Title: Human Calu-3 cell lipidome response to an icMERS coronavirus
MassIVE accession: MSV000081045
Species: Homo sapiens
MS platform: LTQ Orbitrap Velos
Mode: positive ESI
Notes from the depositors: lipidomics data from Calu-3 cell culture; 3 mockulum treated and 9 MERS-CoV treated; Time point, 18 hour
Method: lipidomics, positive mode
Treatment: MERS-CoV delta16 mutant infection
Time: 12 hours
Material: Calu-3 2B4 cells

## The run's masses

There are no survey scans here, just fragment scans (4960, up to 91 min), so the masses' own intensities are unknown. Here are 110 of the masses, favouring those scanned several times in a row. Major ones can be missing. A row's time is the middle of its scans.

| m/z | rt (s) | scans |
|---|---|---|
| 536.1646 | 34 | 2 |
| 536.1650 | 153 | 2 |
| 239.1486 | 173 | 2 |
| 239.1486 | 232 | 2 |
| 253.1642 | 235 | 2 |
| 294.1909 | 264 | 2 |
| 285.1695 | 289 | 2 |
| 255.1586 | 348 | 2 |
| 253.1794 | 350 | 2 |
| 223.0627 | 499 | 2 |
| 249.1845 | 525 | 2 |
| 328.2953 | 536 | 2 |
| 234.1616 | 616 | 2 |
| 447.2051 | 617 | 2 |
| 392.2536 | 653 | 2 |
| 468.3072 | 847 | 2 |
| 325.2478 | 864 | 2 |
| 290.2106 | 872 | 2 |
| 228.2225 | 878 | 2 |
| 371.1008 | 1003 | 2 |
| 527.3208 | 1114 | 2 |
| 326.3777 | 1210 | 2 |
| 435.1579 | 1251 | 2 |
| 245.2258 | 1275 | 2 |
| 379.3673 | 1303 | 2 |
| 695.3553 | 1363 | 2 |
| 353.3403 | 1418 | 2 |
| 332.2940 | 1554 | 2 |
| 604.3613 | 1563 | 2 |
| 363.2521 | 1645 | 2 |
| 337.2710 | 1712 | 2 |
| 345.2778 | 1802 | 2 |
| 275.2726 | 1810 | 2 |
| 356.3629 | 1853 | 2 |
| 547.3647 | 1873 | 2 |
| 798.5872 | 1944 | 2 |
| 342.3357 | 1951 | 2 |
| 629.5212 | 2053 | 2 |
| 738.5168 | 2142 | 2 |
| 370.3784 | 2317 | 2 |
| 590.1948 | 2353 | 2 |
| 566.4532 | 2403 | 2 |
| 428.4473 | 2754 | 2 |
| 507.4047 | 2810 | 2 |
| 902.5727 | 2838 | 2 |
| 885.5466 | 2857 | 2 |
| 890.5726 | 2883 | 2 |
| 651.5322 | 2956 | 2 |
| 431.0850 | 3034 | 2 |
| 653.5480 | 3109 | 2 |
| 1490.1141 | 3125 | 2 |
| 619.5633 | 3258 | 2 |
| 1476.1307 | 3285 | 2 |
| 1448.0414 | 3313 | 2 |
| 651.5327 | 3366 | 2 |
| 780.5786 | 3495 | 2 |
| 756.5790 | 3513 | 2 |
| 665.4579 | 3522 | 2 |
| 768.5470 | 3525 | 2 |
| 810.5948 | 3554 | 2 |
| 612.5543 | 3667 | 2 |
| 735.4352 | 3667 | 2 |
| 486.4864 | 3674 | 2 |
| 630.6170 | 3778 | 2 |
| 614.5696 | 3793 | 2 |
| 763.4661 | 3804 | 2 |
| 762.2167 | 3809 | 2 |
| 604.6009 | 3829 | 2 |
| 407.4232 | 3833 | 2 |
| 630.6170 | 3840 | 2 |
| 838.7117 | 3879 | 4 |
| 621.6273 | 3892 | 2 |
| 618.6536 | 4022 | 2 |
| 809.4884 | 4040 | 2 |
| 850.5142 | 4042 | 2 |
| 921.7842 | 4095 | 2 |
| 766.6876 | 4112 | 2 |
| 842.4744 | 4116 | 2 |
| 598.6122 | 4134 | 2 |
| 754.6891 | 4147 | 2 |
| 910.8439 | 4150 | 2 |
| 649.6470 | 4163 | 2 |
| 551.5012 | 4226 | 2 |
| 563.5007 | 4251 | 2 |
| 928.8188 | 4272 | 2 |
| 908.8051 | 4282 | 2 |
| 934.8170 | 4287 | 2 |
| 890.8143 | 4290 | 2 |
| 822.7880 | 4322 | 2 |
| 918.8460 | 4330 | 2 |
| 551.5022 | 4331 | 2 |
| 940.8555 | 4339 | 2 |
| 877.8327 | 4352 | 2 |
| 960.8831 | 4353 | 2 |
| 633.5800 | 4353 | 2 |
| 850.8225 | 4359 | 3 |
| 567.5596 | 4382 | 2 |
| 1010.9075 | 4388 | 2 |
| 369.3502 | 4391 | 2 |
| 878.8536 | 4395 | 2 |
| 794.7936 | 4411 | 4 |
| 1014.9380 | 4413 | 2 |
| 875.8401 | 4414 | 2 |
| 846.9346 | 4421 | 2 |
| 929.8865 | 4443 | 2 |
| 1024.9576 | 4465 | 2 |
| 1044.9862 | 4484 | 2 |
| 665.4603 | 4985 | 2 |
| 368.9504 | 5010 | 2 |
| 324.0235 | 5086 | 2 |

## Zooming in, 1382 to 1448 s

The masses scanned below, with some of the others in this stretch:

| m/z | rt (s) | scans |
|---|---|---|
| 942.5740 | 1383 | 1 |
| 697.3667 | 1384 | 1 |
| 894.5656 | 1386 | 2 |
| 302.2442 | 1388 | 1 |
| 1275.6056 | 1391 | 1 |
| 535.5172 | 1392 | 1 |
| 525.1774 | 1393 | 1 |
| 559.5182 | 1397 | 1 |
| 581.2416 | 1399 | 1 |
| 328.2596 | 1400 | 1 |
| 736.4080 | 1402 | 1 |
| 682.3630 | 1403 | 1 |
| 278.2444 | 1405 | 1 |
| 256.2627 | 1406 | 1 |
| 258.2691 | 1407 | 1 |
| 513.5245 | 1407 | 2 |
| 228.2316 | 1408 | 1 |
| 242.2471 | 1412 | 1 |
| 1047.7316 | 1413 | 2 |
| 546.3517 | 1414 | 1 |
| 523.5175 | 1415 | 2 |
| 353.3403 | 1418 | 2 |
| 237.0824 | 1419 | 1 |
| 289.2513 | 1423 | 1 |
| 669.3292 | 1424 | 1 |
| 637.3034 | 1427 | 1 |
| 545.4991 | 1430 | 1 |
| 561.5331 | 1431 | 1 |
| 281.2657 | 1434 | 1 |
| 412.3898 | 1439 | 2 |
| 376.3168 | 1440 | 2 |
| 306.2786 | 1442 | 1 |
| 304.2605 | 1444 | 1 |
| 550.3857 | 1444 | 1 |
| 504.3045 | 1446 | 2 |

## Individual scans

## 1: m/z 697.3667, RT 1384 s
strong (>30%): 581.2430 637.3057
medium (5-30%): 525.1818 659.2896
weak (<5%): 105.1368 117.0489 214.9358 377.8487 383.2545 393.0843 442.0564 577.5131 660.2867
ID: No formula scored well. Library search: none.

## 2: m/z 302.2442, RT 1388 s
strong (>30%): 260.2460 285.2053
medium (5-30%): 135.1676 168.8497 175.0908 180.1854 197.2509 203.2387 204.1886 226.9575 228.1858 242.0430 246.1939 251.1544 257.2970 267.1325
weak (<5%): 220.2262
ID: Composition C18H33NNaO+; not identified further. Another ion of the same compound would help confirm this.

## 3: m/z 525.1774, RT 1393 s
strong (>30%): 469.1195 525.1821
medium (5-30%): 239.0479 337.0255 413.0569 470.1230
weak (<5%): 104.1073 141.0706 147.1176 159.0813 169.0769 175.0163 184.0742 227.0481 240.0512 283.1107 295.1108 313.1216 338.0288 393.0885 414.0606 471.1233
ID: Likely formula C25H34O8P2 ([M+H]+, ion C25H35O8P2+).
Peak formulas, by exact mass: 141.0706 = C11H9+; 227.0481 = C10H12O4P+; 239.0479 = C11H12O4P+; 283.1107 = C14H20O4P+; 337.0255 = C11H15O8P2+; 413.0569 = C17H19O8P2+; 469.1195 = C21H27O8P2+ loss of C4H8; 525.1821 = precursor
Possible structures for C25H34O8P2 [M+H]+ (probability): CC(C)(C)c1ccc(OP2(=O)OCC3(CO2)COP(=O)(Oc2ccc(C(C)(C)C)cc2)OC3)cc1 (in silico): 0.12; CC(C)(C)c1ccccc1OP1(=O)OCC2(CO1)COP(=O)(Oc1ccccc1C(C)(C)C)OC2 (in silico): 0.05; none of these: 0.83

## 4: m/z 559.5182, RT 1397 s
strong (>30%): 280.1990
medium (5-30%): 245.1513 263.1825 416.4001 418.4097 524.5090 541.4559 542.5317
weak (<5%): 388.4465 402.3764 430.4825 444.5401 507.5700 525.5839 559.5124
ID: Tentative composition C36H67N2O2+. A better scan would help confirm this. Some main peaks are unassigned, so the spectrum may be mixed.

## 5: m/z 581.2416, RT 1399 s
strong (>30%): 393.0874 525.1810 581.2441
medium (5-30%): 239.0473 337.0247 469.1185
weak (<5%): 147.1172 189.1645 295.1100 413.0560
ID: Mass differences fit C4H8 to 525.1810. Small ions: 147.1172 C11H15+. No formula scored well. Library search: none.

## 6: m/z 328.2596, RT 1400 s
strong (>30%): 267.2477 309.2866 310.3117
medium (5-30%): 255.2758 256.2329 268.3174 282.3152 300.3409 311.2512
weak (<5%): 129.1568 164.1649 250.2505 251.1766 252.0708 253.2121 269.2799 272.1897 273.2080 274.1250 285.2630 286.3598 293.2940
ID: Composition C20H35NNaO+; not identified further. Another ion of the same compound would help confirm this. Some main peaks are unassigned, so the spectrum may be mixed.

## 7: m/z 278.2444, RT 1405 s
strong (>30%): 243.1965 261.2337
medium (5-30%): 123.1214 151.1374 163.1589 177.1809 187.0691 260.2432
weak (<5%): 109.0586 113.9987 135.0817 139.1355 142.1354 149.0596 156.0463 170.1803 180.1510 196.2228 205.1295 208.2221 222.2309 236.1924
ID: Tentative composition C16H33NNaO+. Another ion of the same compound would help confirm this. Some main peaks are unassigned, so the spectrum may be mixed.

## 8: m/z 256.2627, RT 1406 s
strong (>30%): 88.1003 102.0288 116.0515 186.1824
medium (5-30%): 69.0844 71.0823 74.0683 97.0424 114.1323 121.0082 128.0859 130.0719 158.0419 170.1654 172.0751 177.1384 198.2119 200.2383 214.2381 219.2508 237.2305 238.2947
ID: Tentative composition C16H34NO+. Some main peaks are unassigned, so the spectrum may be mixed.

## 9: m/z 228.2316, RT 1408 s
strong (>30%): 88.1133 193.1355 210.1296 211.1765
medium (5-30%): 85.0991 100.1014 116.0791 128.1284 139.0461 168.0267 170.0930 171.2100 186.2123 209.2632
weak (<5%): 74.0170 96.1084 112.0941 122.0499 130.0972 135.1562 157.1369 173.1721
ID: Tentative composition C14H30NO+. Some main peaks are unassigned, so the spectrum may be mixed.

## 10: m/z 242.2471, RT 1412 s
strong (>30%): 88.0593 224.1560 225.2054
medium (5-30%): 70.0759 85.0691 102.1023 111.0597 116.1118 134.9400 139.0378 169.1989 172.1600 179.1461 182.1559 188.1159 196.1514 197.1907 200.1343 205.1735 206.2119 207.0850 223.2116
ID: Tentative composition C15H32NO+. Some main peaks are unassigned, so the spectrum may be mixed.

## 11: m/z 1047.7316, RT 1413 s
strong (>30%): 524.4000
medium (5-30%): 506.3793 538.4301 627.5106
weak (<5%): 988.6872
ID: Composition C52H109N2O14P2+; not identified further. A better scan would help confirm this. Some main peaks are unassigned, so the spectrum may be mixed.

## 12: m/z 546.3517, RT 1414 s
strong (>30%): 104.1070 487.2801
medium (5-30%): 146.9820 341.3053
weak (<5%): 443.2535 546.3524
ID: LPC 18:0, C26H54NO7P, [M+Na]+ (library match). Branching and the place of the chain on the backbone are not determined. (lysophosphatidylcholine).
Peak formulas, by exact mass: 104.1070 = C5H14NO+; 146.9820 = C2H5NaO4P+; 341.3053 = C21H41O3+; 443.2535 = C21H41NaO6P+; 487.2801 = C23H45NaO7P+ loss of C3H9N; 546.3524 = precursor

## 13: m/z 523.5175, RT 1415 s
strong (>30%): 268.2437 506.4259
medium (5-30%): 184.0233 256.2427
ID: Tentative composition C33H67N2O2+. A better scan would help confirm this. Some main peaks are unassigned, so the spectrum may be mixed.

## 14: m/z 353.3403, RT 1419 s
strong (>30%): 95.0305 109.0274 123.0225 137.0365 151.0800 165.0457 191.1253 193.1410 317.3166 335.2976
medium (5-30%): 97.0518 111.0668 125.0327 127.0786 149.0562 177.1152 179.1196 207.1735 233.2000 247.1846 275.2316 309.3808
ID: Composition C23H45O2+; not identified further. A better scan would help confirm this. Some main peaks are unassigned, so the spectrum may be mixed.

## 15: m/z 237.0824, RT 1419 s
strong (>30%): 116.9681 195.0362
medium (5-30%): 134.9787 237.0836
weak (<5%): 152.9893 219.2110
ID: Likely inorganic or metal-containing ion.

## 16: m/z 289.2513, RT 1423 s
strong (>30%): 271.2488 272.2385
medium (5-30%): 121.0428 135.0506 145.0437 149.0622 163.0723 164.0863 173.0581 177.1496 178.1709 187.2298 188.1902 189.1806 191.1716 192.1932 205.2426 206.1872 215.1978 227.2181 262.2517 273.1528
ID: Composition C20H33O+; not identified further. A better scan would help confirm this. Some main peaks are unassigned, so the spectrum may be mixed.

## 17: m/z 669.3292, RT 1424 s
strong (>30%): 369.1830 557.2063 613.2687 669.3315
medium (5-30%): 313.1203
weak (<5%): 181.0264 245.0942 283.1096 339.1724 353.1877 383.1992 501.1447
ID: Mass differences fit C4H8 to 613.2687. Tentative formulas, best first: C41H46N2NaO5+ 0.22. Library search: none.

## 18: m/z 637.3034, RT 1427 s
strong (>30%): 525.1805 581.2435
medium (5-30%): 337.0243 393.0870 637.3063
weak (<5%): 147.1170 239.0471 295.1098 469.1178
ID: Mass differences fit C4H8 to 581.2435. Tentative formulas, best first: C29H49O15+ 0.70. The first would be C29H48O15 as [M+H]+. If C29H49O15+: assigned product ions: 581.2435 C25H41O15+, 525.1805 C21H33O15+, 469.1178 C17H25O15+, 393.0870 C11H21O15+. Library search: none.

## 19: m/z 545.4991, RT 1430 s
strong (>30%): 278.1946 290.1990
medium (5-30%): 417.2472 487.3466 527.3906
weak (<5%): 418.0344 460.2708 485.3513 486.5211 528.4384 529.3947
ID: Tentative composition C33H66N2NaO2+. Another ion of the same compound would help confirm this.

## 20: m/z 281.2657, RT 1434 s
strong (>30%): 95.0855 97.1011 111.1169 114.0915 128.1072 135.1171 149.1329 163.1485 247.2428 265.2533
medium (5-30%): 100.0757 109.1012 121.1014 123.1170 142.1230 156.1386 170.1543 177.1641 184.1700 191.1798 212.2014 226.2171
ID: No formula scored well. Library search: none.

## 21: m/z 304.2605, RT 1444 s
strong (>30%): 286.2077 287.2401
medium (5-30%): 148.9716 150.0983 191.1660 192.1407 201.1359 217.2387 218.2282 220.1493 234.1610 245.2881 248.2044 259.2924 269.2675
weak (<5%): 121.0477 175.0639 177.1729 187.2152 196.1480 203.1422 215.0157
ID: Composition C18H35NNaO+; not identified further. Another ion of the same compound would help confirm this. Some main peaks are unassigned, so the spectrum may be mixed.

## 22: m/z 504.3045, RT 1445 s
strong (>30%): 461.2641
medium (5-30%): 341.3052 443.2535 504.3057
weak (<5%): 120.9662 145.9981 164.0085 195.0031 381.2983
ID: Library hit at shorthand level: LPE 18:0 | C23H48NO7P | [M+Na]+. The spectrum gives chain length, not branching or attachment site. Compound class: lysophosphatidylethanolamine.
Peak formulas, by exact mass: 145.9981 = C2H6NNaO3P+; 164.0085 = C2H8NNaO4P+; 195.0031 = C3H9NaO6P+; 341.3052 = C21H41O3+; 381.2983 = C21H42NaO4+; 443.2535 = C21H41NaO6P+ loss of C2H7NO; 461.2641 = C21H43NaO7P+ loss of C2H5N; 504.3057 = precursor

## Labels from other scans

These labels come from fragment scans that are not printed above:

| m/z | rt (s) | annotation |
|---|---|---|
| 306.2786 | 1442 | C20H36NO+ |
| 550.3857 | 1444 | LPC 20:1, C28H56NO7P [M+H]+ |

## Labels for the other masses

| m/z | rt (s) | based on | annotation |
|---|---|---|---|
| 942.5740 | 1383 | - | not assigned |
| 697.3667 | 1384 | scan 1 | not assigned |
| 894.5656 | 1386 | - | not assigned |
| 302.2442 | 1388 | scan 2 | probably C18H33NNaO+ |
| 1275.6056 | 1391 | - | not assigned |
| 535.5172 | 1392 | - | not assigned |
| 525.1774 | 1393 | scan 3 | probably C25H34O8P2 [M+H]+ |
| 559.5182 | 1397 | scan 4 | tentatively C36H67N2O2+ (the spectrum may be mixed) |
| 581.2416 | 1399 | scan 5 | not assigned |
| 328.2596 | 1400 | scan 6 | probably C20H35NNaO+ (the spectrum may be mixed) |
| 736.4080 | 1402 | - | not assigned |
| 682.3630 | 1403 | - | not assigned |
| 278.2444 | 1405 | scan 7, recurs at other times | tentatively C16H33NNaO+ (the spectrum may be mixed) (perhaps background, or a peak's tail) |
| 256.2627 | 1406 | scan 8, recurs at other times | tentatively C16H34NO+ (the spectrum may be mixed) (perhaps background, or a peak's tail) |
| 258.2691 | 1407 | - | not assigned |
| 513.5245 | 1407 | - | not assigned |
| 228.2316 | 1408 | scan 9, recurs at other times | tentatively C14H30NO+ (the spectrum may be mixed) (perhaps background, or a peak's tail) |
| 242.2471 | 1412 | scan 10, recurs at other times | tentatively C15H32NO+ (the spectrum may be mixed) (perhaps background, or a peak's tail) |
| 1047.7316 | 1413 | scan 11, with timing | probably [2M+H]+ of the molecule that gives 546.3517 (putatively LPC 18:0) |
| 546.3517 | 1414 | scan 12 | putatively LPC 18:0, C26H54NO7P [M+Na]+ |
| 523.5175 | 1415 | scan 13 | tentatively C33H67N2O2+ (the spectrum may be mixed) |
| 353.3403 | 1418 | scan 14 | probably C23H45O2+ (the spectrum may be mixed) |
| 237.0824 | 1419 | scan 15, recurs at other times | probably an inorganic or metal-containing ion (perhaps background, or a peak's tail) |
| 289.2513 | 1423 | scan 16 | probably C20H33O+ (the spectrum may be mixed) |
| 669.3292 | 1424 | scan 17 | not assigned |
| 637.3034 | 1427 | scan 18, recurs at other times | not assigned (perhaps background, or a peak's tail) |
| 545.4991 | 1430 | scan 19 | tentatively C33H66N2NaO2+ |
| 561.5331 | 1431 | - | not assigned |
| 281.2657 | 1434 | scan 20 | not assigned |
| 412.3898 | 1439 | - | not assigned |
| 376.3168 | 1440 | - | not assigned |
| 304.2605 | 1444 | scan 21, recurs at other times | probably C18H35NNaO+ (the spectrum may be mixed) (perhaps background, or a peak's tail) |
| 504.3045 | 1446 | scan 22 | putatively LPE 18:0, C23H48NO7P [M+Na]+ |

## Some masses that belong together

- At 1414 s, 2 masses probably come from one molecule, putatively LPC 18:0 (C26H54NO7P): 546.3517 [M+Na]+ and 1047.7316 [2M+H]+.